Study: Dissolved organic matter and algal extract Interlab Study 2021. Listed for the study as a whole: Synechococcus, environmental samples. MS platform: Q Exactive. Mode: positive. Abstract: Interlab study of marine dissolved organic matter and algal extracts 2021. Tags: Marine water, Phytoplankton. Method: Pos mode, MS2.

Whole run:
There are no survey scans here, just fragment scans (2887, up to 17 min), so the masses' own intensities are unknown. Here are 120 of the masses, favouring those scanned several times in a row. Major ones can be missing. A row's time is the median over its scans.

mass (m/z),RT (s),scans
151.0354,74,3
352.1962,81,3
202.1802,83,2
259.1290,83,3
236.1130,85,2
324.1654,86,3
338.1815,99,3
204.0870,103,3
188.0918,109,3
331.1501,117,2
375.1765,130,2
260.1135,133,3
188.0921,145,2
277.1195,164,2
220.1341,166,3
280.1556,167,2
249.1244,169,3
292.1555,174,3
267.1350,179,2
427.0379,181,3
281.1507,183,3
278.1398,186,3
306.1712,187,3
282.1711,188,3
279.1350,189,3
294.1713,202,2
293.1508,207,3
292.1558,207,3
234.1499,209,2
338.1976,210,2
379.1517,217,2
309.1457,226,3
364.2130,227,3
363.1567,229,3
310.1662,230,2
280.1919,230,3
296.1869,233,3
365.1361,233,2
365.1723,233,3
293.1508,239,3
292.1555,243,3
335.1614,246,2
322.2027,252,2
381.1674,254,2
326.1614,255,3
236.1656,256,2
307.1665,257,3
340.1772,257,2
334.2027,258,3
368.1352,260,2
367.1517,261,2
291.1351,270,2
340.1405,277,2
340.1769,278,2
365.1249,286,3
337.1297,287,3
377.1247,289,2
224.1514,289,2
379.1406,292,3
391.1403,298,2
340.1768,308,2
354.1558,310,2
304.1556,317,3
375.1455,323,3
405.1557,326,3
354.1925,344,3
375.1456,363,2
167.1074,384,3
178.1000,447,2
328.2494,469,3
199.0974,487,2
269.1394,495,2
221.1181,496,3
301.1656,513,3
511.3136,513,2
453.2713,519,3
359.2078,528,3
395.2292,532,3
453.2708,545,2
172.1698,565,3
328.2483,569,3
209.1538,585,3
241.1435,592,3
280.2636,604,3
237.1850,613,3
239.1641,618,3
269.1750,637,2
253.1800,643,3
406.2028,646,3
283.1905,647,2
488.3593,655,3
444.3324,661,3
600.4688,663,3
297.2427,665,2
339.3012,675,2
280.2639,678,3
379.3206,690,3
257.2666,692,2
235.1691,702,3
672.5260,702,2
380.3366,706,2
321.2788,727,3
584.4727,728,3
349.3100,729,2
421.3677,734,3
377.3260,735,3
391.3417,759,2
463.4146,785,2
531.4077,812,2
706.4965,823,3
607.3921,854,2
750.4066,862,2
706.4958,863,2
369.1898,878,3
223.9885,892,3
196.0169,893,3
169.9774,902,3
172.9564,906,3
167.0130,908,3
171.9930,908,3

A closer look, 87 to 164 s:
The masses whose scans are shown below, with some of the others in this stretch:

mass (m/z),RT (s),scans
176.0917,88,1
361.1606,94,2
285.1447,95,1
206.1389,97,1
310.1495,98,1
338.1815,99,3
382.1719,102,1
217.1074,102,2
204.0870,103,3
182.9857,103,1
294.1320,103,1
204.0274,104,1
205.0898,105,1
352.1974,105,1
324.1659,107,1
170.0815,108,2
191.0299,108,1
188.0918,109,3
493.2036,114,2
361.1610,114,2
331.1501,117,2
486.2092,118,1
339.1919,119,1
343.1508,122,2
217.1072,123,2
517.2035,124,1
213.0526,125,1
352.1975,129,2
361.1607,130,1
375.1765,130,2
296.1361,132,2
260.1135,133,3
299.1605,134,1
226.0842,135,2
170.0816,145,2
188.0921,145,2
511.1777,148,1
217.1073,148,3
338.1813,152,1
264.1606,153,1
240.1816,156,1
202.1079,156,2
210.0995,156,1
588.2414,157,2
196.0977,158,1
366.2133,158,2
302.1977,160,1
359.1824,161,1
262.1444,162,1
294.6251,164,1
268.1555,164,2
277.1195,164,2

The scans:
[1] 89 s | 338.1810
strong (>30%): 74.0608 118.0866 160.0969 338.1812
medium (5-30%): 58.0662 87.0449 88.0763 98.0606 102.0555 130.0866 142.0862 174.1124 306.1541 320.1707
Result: Ion C14H28NO8+, likely [M+H]+ of C14H27NO8; structure open. Estimated probability 0.97.
Peak assignments:
  338.1812: C14H28NO8+ (precursor)
  320.1707: C14H26NO7+ (loss of H2O)
  306.1541: C13H24NO7+ (loss of CH4O)
  174.1124: C8H16NO3+ (loss of C6H12O5)
  160.0969: C7H14NO3+ (loss of C7H14O5)
  142.0862: C7H12NO2+ (loss of C7H16O6)
  130.0866: C6H12NO2+
  118.0866: C5H12NO2+
  102.0555: C4H8NO2+
  98.0606: C5H8NO+
  88.0763: C4H10NO+
  87.0449: C4H7O2+
  74.0608: C3H8NO+
  58.0662: C3H8N+

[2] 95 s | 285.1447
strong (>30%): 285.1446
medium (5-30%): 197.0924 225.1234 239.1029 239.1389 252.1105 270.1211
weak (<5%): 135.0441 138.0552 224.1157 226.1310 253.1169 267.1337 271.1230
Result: Likely Palythene, CC=CNC1=C(OC)C(=NCC(=O)O)CC(O)(CO)C1 (C13H20N2O5, [M+H]+). Estimated probability 0.74.
Peak assignments:
  285.1446: C13H21N2O5+ (precursor)
  267.1337: C13H19N2O4+ (loss of H2O)
  253.1169: C12H17N2O4+ (loss of CH4O)
  239.1389: C12H19N2O3+ (loss of CH2O2)
  239.1029: C11H15N2O4+ (loss of C2H6O)
  225.1234: C11H17N2O3+ (piece *N=C1CC(O)(CO)CC(NC=CC)=C1OC)
  197.0924: C9H13N2O3+ (loss of C4H8O2)
  138.0552: C7H8NO2+ (loss of C6H13NO3)
  135.0441: C8H7O2+ (loss of C5H14N2O3)
Ranked candidates for C13H20N2O5 [M+H]+:
  Palythene, CC=CNC1=C(OC)C(=NCC(=O)O)CC(O)(CO)C1: 74%
  none of these: 26%

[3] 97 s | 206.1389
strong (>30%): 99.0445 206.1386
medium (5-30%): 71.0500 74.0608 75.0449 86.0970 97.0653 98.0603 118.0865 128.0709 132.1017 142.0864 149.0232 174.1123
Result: Composition C9H20NO4+; not identified further. Estimated probability 0.99.
Peak assignments:
  206.1386: C9H20NO4+ (precursor)
  174.1123: C8H16NO3+ (loss of CH4O)
  142.0864: C7H12NO2+
  132.1017: C6H14NO2+ (loss of C3H6O2)
  128.0709: C6H10NO2+
  118.0865: C5H12NO2+ (loss of C4H8O2)
  99.0445: C5H7O2+
  98.0603: C5H8NO+
  97.0653: C6H9O+
  86.0970: C5H12N+ (loss of C4H8O4)
  75.0449: C3H7O2+ (loss of C6H13NO2)
  74.0608: C3H8NO+ (loss of C6H12O3)
  71.0500: C4H7O+ (loss of C5H13NO3)

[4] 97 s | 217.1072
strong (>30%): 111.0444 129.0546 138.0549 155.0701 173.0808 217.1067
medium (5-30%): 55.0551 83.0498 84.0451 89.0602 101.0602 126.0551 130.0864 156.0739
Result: Tentatively Lactone G (AA-DEG), O=C1CCCCC(=O)OCCOCCO1 or a related isomer (C10H16O5, [M+H]+). Estimated probability 0.61.
Peak assignments:
  217.1067: C10H17O5+ (precursor)
  173.0808: C8H13O4+ (loss of C2H4O)
  155.0701: C8H11O3+ (loss of C2H6O2)
  129.0546: C6H9O3+ (loss of C4H8O2)
  111.0444: C6H7O2+ (loss of C4H10O3)
  101.0602: C5H9O2+ (loss of C5H8O3)
  89.0602: C4H9O2+ (loss of C6H8O3)
  83.0498: C5H7O+ (loss of C5H10O4)
  55.0551: C4H7+ (loss of C6H10O5)
Ranked candidates for C10H16O5 [M+H]+:
  Lactone G (AA-DEG), O=C1CCCCC(=O)OCCOCCO1: 35%
  none of these: 65%

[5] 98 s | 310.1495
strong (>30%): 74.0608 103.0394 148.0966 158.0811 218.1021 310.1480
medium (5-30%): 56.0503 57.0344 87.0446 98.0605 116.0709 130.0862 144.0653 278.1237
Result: Ion C12H24NO8+, likely [M+H]+ of C12H23NO8; structure open. Estimated probability 0.89.
Peak assignments:
  310.1480: C12H24NO8+ (precursor)
  278.1237: C11H20NO7+ (loss of CH4O)
  218.1021: C9H16NO5+ (loss of C3H8O3)
  158.0811: C7H12NO3+ (loss of C5H12O5)
  148.0966: C6H14NO3+ (loss of C6H10O5)
  144.0653: C6H10NO3+ (loss of C6H14O5)
  130.0862: C6H12NO2+ (loss of C6H12O6)
  116.0709: C5H10NO2+ (loss of C7H14O6)
  103.0394: C4H7O3+
  98.0605: C5H8NO+
  87.0446: C4H7O2+
  74.0608: C3H8NO+
  57.0344: C3H5O+
  56.0503: C3H6N+
Ranked candidates for C12H23NO8 [M+H]+:
  COC1OC(CC2(CO)NCC(O)C2O)C(O)C(O)C1O: 7%
  COC1OC(CN2CC(O)C(O)C2CO)C(O)C(O)C1O: 5%
  none of these: 88%

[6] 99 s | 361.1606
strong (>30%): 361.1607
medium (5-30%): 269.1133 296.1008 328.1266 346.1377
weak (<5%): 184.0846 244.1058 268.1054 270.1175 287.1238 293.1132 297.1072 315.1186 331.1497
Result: Ion C15H25N2O8+, likely [M+H]+ of C15H24N2O8; structure open. Estimated probability 0.97. Class: Carboxylic acids and derivatives.
Peak assignments:
  361.1607: C15H25N2O8+ (precursor)
  331.1497: C14H23N2O7+ (loss of CH2O)
  315.1186: C13H19N2O7+ (loss of C2H6O)
  297.1072: C13H17N2O6+
  293.1132: C14H17N2O5+
  287.1238: C12H19N2O6+ (loss of C3H6O2)
  269.1133: C12H17N2O5+ (loss of C3H8O3)
  268.1054: C9H18NO8+ (loss of C6H7N)
  244.1058: C7H18NO8+ (loss of C8H7N)

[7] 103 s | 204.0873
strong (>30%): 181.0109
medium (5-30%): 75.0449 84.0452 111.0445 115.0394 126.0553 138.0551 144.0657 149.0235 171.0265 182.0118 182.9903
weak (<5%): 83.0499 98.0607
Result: Composition C8H14NO5+; not identified further. Much of the strong signal is not assigned to this ion.

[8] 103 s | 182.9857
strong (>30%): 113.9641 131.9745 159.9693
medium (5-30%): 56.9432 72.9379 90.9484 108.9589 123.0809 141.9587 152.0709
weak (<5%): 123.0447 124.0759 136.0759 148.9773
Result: Probably not a sample metabolite as such: iron adduct ion, FeC5H7N2O2+. This scan alone may not settle the call. Estimated probability 0.76.

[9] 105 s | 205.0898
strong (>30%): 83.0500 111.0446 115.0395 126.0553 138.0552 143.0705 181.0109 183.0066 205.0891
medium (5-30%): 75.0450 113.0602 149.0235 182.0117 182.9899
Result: Composition C8H14NO5+; not identified further. The selected precursor is its M+1 isotope peak. Estimated probability 0.94.

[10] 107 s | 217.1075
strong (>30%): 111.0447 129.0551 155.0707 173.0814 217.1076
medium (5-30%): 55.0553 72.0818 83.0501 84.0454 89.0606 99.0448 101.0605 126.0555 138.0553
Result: Tentatively Lactone G (AA-DEG), O=C1CCCCC(=O)OCCOCCO1 or a related isomer (C10H16O5, [M+H]+). Estimated probability 0.61.
Peak assignments:
  217.1076: C10H17O5+ (precursor)
  173.0814: C8H13O4+ (loss of C2H4O)
  155.0707: C8H11O3+ (loss of C2H6O2)
  129.0551: C6H9O3+ (loss of C4H8O2)
  111.0447: C6H7O2+ (loss of C4H10O3)
  101.0605: C5H9O2+ (loss of C5H8O3)
  99.0448: C5H7O2+ (loss of C5H10O3)
  89.0606: C4H9O2+ (loss of C6H8O3)
  83.0501: C5H7O+ (loss of C5H10O4)
  55.0553: C4H7+ (loss of C6H10O5)
Ranked candidates for C10H16O5 [M+H]+:
  Lactone G (AA-DEG), O=C1CCCCC(=O)OCCOCCO1: 35%
  none of these: 65%

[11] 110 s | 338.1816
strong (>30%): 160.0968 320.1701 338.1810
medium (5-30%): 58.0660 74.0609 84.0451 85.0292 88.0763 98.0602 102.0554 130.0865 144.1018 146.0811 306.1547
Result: Ion C14H28NO8+, likely [M+H]+ of C14H27NO8; structure open. This scan alone may not settle the call. Estimated probability 0.92.
Peak assignments:
  338.1810: C14H28NO8+ (precursor)
  320.1701: C14H26NO7+ (loss of H2O)
  306.1547: C13H24NO7+ (loss of CH4O)
  160.0968: C7H14NO3+ (loss of C7H14O5)
  146.0811: C6H12NO3+ (loss of C8H16O5)
  144.1018: C7H14NO2+ (loss of C7H14O6)
  130.0865: C6H12NO2+
  102.0554: C4H8NO2+
  98.0602: C5H8NO+
  88.0763: C4H10NO+
  85.0292: C4H5O2+
  84.0451: C4H6NO+
  74.0609: C3H8NO+
  58.0660: C3H8N+

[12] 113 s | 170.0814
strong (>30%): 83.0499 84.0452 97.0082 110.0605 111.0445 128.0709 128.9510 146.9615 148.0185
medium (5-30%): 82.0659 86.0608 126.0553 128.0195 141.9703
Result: Composition C8H12NO3+; not identified further. Estimated probability 0.99.
Peak assignments:
  128.0709: C6H10NO2+ (loss of C2H2O)
  126.0553: C6H8NO2+ (loss of C2H4O)
  111.0445: C6H7O2+ (loss of C2H5NO)
  110.0605: C6H8NO+ (loss of C2H4O2)
  86.0608: C4H8NO+ (loss of C4H4O2)
  84.0452: C4H6NO+ (loss of C4H6O2)
  83.0499: C5H7O+ (loss of C3H5NO2)
  82.0659: C5H8N+ (loss of C3H4O3)

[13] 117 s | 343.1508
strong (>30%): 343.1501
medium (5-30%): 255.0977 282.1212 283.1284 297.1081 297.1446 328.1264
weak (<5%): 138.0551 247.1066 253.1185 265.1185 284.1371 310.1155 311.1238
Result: Ion C15H23N2O7+, likely [M+H]+ of C15H22N2O7; structure open. Estimated probability 0.98.
Peak assignments:
  343.1501: C15H23N2O7+ (precursor)
  311.1238: C14H19N2O6+ (loss of CH4O)
  297.1446: C14H21N2O5+ (loss of CH2O2)
  297.1081: C13H17N2O6+ (loss of C2H6O)
  283.1284: C13H19N2O5+ (loss of C2H4O2)
  265.1185: C13H17N2O4+ (loss of C2H6O3)
  255.0977: C11H15N2O5+ (loss of C4H8O2)
  253.1185: C12H17N2O4+ (loss of C3H6O3)
  138.0551: C7H8NO2+

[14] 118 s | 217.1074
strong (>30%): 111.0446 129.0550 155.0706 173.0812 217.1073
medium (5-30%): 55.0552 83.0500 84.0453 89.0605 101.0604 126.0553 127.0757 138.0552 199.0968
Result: Tentatively Lactone G (AA-DEG), O=C1CCCCC(=O)OCCOCCO1 or a related isomer (C10H16O5, [M+H]+). Estimated probability 0.61.
Peak assignments:
  217.1073: C10H17O5+ (precursor)
  199.0968: C10H15O4+ (loss of H2O)
  173.0812: C8H13O4+ (loss of C2H4O)
  155.0706: C8H11O3+ (loss of C2H6O2)
  129.0550: C6H9O3+ (loss of C4H8O2)
  127.0757: C7H11O2+ (loss of C3H6O3)
  111.0446: C6H7O2+ (loss of C4H10O3)
  101.0604: C5H9O2+ (loss of C5H8O3)
  89.0605: C4H9O2+ (loss of C6H8O3)
  83.0500: C5H7O+ (loss of C5H10O4)
  55.0552: C4H7+ (loss of C6H10O5)
Ranked candidates for C10H16O5 [M+H]+:
  Lactone G (AA-DEG), O=C1CCCCC(=O)OCCOCCO1: 36%
  none of these: 64%

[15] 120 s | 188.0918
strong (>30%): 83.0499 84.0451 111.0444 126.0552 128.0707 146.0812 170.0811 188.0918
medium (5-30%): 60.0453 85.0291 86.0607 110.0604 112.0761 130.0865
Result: Composition C8H14NO4+; not identified further. Estimated probability 1.00. Class: Organooxygen compounds.
Peak assignments:
  188.0918: C8H14NO4+ (precursor)
  170.0811: C8H12NO3+ (loss of H2O)
  146.0812: C6H12NO3+ (loss of C2H2O)
  130.0865: C6H12NO2+ (loss of C2H2O2)
  128.0707: C6H10NO2+ (loss of C2H4O2)
  126.0552: C6H8NO2+ (loss of C2H6O2)
  112.0761: C6H10NO+ (loss of C2H4O3)
  111.0444: C6H7O2+ (loss of C2H7NO2)
  110.0604: C6H8NO+ (loss of C2H6O3)
  86.0607: C4H8NO+ (loss of C4H6O3)
  85.0291: C4H5O2+ (loss of C4H9NO2)
  84.0451: C4H6NO+ (loss of C4H8O3)
  83.0499: C5H7O+ (loss of C3H7NO3)
  60.0453: C2H6NO+ (loss of C6H8O3)

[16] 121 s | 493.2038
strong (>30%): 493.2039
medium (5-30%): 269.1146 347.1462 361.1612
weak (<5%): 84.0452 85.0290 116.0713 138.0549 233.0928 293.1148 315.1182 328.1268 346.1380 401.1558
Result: Ion C20H33N2O12+, likely [M+H]+ of C20H32N2O12; structure open. Estimated probability 0.86.
Peak assignments:
  493.2039: C20H33N2O12+ (precursor)
  401.1558: C17H25N2O9+ (loss of C3H8O3)
  361.1612: C15H25N2O8+ (loss of C5H8O4)
  347.1462: C14H23N2O8+ (loss of C6H10O4)
  346.1380: C11H24NO11+ (loss of C9H9NO)
  328.1268: C11H22NO10+ (loss of C9H11NO2)
  315.1182: C13H19N2O7+ (loss of C7H14O5)
  269.1146: C12H17N2O5+
  233.0928: C12H13N2O3+
  138.0549: C7H8NO2+
  116.0713: C5H10NO2+
  85.0290: C4H5O2+
  84.0452: C4H6NO+

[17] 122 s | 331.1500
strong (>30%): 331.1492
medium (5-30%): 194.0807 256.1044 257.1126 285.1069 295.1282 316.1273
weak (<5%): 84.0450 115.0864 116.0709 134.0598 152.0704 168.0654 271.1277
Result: Ion C14H23N2O7+, likely [M+H]+ of C14H22N2O7; structure open. Estimated probability 0.92.
Peak assignments:
  331.1492: C14H23N2O7+ (precursor)
  295.1282: C14H19N2O5+ (loss of 2 H2O)
  285.1069: C12H17N2O6+ (loss of C2H6O)
  271.1277: C12H19N2O5+ (loss of C2H4O2)
  257.1126: C11H17N2O5+ (loss of C3H6O2)
  194.0807: C10H12NO3+ (loss of C4H11NO4)
  168.0654: C8H10NO3+ (loss of C6H13NO4)
  152.0704: C8H10NO2+ (loss of C6H13NO5)
  134.0598: C8H8NO+ (loss of C6H15NO6)
  116.0709: C5H10NO2+
  115.0864: C5H11N2O+
  84.0450: C4H6NO+

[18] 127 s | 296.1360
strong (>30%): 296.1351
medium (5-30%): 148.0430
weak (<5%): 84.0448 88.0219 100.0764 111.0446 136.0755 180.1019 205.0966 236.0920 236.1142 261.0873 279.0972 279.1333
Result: Mass differences fit C2H4O2 to 236.1142. No formula scored well. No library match.

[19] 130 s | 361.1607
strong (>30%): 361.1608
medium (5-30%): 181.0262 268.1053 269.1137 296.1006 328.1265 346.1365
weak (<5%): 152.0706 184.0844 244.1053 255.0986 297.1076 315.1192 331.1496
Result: Ion C15H25N2O8+, likely [M+H]+ of C15H24N2O8; structure open. Estimated probability 0.92. Class: Carboxylic acids and derivatives.
Peak assignments:
  361.1608: C15H25N2O8+ (precursor)
  331.1496: C14H23N2O7+ (loss of CH2O)
  315.1192: C13H19N2O7+ (loss of C2H6O)
  297.1076: C13H17N2O6+
  269.1137: C12H17N2O5+ (loss of C3H8O3)
  268.1053: C9H18NO8+ (loss of C6H7N)
  255.0986: C11H15N2O5+ (loss of C4H10O3)
  244.1053: C7H18NO8+ (loss of C8H7N)
  181.0262: C7H5N2O4+
  152.0706: C8H10NO2+

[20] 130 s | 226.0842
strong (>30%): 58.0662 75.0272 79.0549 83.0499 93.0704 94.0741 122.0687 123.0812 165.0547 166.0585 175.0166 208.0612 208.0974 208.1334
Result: Small ions: 58.0662 C3H8N+. No formula scored well. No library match.

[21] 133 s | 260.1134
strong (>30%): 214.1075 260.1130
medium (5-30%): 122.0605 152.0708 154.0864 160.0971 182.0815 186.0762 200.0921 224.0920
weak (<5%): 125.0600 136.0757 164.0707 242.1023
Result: Ion C11H18NO6+, likely [M+H]+ of C11H17NO6; structure open. Estimated probability 0.97.
Peak assignments:
  260.1130: C11H18NO6+ (precursor)
  242.1023: C11H16NO5+ (loss of H2O)
  224.0920: C11H14NO4+ (loss of 2 H2O)
  214.1075: C10H16NO4+ (loss of CH2O2)
  200.0921: C9H14NO4+ (loss of C2H4O2)
  186.0762: C8H12NO4+ (loss of C3H6O2)
  182.0815: C9H12NO3+ (loss of C2H6O3)
  164.0707: C9H10NO2+
  160.0971: C7H14NO3+ (loss of C4H4O3)
  154.0864: C8H12NO2+ (loss of C3H6O4)
  152.0708: C8H10NO2+ (loss of C3H8O4)
  136.0757: C8H10NO+ (loss of C3H8O5)
  125.0600: C7H9O2+ (loss of C4H9NO4)
  122.0605: C7H8NO+ (loss of C4H10O5)

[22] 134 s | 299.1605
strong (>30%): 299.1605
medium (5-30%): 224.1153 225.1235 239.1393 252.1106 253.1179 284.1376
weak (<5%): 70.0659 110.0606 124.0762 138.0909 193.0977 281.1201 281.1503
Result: Ion C14H23N2O5+, likely [M+H]+ of C14H22N2O5; structure open. Estimated probability 0.94.
Peak assignments:
  299.1605: C14H23N2O5+ (precursor)
  281.1503: C14H21N2O4+ (loss of H2O)
  253.1179: C12H17N2O4+ (loss of C2H6O)
  239.1393: C12H19N2O3+ (loss of C2H4O2)
  225.1235: C11H17N2O3+ (loss of C3H6O2)
  193.0977: C10H13N2O2+ (loss of C4H10O3)
  138.0909: C8H12NO+ (loss of C6H11NO4)
  124.0762: C7H10NO+ (loss of C7H13NO4)
  110.0606: C6H8NO+ (loss of C8H15NO4)
  70.0659: C4H8N+

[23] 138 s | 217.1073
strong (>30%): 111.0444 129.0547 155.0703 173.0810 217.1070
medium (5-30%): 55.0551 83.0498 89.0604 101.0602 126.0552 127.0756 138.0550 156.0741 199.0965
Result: Tentatively Lactone G (AA-DEG), O=C1CCCCC(=O)OCCOCCO1 or a related isomer (C10H16O5, [M+H]+). Estimated probability 0.62.
Peak assignments:
  217.1070: C10H17O5+ (precursor)
  199.0965: C10H15O4+ (loss of H2O)
  173.0810: C8H13O4+ (loss of C2H4O)
  155.0703: C8H11O3+ (loss of C2H6O2)
  129.0547: C6H9O3+ (loss of C4H8O2)
  127.0756: C7H11O2+ (loss of C3H6O3)
  111.0444: C6H7O2+ (loss of C4H10O3)
  101.0602: C5H9O2+ (loss of C5H8O3)
  89.0604: C4H9O2+ (loss of C6H8O3)
  83.0498: C5H7O+ (loss of C5H10O4)
  55.0551: C4H7+ (loss of C6H10O5)
Ranked candidates for C10H16O5 [M+H]+:
  Lactone G (AA-DEG), O=C1CCCCC(=O)OCCOCCO1: 36%
  none of these: 64%

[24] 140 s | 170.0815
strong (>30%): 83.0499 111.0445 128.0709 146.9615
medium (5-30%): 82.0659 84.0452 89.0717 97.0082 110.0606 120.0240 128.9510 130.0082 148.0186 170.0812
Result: Composition C8H12NO3+; not identified further. Estimated probability 0.99.
Peak assignments:
  170.0812: C8H12NO3+ (precursor)
  128.0709: C6H10NO2+ (loss of C2H2O)
  111.0445: C6H7O2+ (loss of C2H5NO)
  110.0606: C6H8NO+ (loss of C2H4O2)
  84.0452: C4H6NO+ (loss of C4H6O2)
  83.0499: C5H7O+ (loss of C3H5NO2)
  82.0659: C5H8N+ (loss of C3H4O3)

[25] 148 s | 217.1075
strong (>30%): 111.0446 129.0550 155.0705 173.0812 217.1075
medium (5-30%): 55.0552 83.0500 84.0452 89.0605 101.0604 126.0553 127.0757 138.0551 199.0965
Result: Tentatively Lactone G (AA-DEG), O=C1CCCCC(=O)OCCOCCO1 or a related isomer (C10H16O5, [M+H]+). Estimated probability 0.61.
Peak assignments:
  217.1075: C10H17O5+ (precursor)
  199.0965: C10H15O4+ (loss of H2O)
  173.0812: C8H13O4+ (loss of C2H4O)
  155.0705: C8H11O3+ (loss of C2H6O2)
  129.0550: C6H9O3+ (loss of C4H8O2)
  127.0757: C7H11O2+ (loss of C3H6O3)
  111.0446: C6H7O2+ (loss of C4H10O3)
  101.0604: C5H9O2+ (loss of C5H8O3)
  89.0605: C4H9O2+ (loss of C6H8O3)
  83.0500: C5H7O+ (loss of C5H10O4)
  55.0552: C4H7+ (loss of C6H10O5)
Ranked candidates for C10H16O5 [M+H]+:
  Lactone G (AA-DEG), O=C1CCCCC(=O)OCCOCCO1: 36%
  none of these: 64%

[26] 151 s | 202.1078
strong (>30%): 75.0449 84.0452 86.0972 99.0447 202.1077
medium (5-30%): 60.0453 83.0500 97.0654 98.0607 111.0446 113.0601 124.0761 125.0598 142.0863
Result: Composition C9H16NO4+; not identified further. Estimated probability 0.99.
Peak assignments:
  202.1077: C9H16NO4+ (precursor)
  142.0863: C7H12NO2+ (loss of C2H4O2)
  125.0598: C7H9O2+ (loss of C2H7NO2)
  124.0761: C7H10NO+ (loss of C2H6O3)
  113.0601: C6H9O2+ (loss of C3H7NO2)
  111.0446: C6H7O2+ (loss of C3H9NO2)
  99.0447: C5H7O2+ (loss of C4H9NO2)
  98.0607: C5H8NO+ (loss of C4H8O3)
  97.0654: C6H9O+ (loss of C3H7NO3)
  86.0972: C5H12N+ (loss of C4H4O4)
  84.0452: C4H6NO+ (loss of C5H10O3)
  83.0500: C5H7O+ (loss of C4H9NO3)
  75.0449: C3H7O2+ (loss of C6H9NO2)
  60.0453: C2H6NO+ (loss of C7H10O3)

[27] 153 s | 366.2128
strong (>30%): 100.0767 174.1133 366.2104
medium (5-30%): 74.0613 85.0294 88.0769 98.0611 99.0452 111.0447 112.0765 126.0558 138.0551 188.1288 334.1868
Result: Ion C16H32NO8+, likely [M+H]+ of C16H31NO8; structure open. Estimated probability 0.95.
Peak assignments:
  366.2104: C16H32NO8+ (precursor)
  334.1868: C15H28NO7+ (loss of CH4O)
  188.1288: C9H18NO3+ (loss of C7H14O5)
  174.1133: C8H16NO3+ (loss of C8H16O5)
  138.0551: C7H8NO2+
  126.0558: C6H8NO2+
  112.0765: C6H10NO+
  111.0447: C6H7O2+
  100.0767: C5H10NO+
  99.0452: C5H7O2+
  98.0611: C5H8NO+
  88.0769: C4H10NO+
  85.0294: C4H5O2+
  74.0613: C3H8NO+

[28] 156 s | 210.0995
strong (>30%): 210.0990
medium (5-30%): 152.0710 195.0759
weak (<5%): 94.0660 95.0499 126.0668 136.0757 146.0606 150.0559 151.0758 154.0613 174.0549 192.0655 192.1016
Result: Ion C8H12N5O2+, likely [M+H]+ of C8H11N5O2; structure open. Estimated probability 0.95.
Peak assignments:
  210.0990: C8H12N5O2+ (precursor)
  154.0613: C6H8N3O2+ (loss of C2H4N2)
  126.0668: C5H8N3O+ (loss of C3H4N2O)
  94.0660: C6H8N+ (loss of C2H4N4O2)

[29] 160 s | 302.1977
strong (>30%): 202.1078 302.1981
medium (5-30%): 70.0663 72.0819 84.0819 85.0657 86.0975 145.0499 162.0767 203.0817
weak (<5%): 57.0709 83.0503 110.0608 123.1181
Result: Tentatively CC1(C)CC(O)CC(C)(C)N1CCOC(=O)CCC(=O)O (C15H27NO5, [M+H]+). Estimated probability 0.69.
Peak assignments:
  302.1981: C15H28NO5+ (precursor)
  202.1078: C9H16NO4+ (loss of C6H12O)
  162.0767: C6H12NO4+ (loss of C9H16O)
  145.0499: C6H9O4+ (loss of C9H19NO)
  123.1181: C9H15+ (loss of C6H13NO5)
  110.0608: C6H8NO+ (loss of C9H20O4)
  86.0975: C5H12N+
  85.0657: C5H9O+
  84.0819: C5H10N+
  83.0503: C5H7O+
  72.0819: C4H10N+
  70.0663: C4H8N+
  57.0709: C4H9+
Ranked candidates for C15H27NO5 [M+H]+:
  CC1(C)CC(O)CC(C)(C)N1CCOC(=O)CCC(=O)O: 69%
  none of these: 31%

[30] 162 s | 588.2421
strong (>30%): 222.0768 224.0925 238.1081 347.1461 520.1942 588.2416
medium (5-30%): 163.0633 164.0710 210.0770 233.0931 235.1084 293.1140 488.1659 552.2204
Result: Mass differences fit 2 H2O to 552.2204. No formula scored well. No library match.

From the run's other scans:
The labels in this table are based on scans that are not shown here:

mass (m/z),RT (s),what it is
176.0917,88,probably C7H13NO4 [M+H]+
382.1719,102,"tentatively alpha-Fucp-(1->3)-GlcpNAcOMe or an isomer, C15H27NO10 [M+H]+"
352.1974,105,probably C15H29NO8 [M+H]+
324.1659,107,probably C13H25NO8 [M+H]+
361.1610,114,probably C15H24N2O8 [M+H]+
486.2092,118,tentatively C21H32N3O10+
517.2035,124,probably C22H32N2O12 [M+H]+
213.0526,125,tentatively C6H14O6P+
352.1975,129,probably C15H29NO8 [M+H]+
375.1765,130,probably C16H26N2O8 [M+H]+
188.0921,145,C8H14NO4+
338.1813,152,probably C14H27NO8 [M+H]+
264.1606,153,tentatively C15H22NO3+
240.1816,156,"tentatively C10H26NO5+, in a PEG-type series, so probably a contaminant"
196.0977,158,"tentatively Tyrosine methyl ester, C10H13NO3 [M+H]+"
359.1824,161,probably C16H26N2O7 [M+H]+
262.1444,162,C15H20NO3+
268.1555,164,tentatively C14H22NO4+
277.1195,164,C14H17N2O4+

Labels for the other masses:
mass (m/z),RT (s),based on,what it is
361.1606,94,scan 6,probably C15H24N2O8 [M+H]+
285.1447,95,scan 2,"likely Palythene, C13H20N2O5 [M+H]+"
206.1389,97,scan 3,C9H20NO4+
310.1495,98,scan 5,probably C12H23NO8 [M+H]+
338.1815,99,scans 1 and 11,probably C14H27NO8 [M+H]+
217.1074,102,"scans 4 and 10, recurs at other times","tentatively Lactone G (AA-DEG) or an isomer, C10H16O5 [M+H]+, usually a lab contaminant (perhaps background, or a peak's tail)"
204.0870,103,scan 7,probably C8H14NO5+ (the spectrum may be mixed)
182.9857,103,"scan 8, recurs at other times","probably an iron adduct ion (perhaps background, or a peak's tail)"
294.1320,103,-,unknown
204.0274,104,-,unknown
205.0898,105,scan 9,perhaps an isotope peak of C8H14NO5+
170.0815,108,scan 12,C8H12NO3+
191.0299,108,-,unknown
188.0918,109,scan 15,C8H14NO4+
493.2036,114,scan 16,probably C20H32N2O12 [M+H]+
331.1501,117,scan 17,probably C14H22N2O7 [M+H]+
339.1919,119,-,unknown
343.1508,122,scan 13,probably C15H22N2O7 [M+H]+
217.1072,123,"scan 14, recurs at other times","tentatively Lactone G (AA-DEG) or an isomer, C10H16O5 [M+H]+, usually a lab contaminant (perhaps background, or a peak's tail)"
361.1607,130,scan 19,probably C15H24N2O8 [M+H]+
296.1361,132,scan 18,unknown
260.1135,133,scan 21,probably C11H17NO6 [M+H]+
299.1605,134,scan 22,probably C14H22N2O5 [M+H]+
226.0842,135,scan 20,unknown
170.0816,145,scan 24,C8H12NO3+
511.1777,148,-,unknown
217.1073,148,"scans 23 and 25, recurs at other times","tentatively Lactone G (AA-DEG) or an isomer, C10H16O5 [M+H]+, usually a lab contaminant (perhaps background, or a peak's tail)"
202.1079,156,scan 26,C9H16NO4+
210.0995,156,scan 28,probably C8H11N5O2 [M+H]+
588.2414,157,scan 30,unknown
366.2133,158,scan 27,probably C16H31NO8 [M+H]+
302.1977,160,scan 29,"tentatively CC1(C)CC(O)CC(C)(C)N1CCOC(=O)CCC(=O)O, C15H27NO5 [M+H]+, usually a lab contaminant"
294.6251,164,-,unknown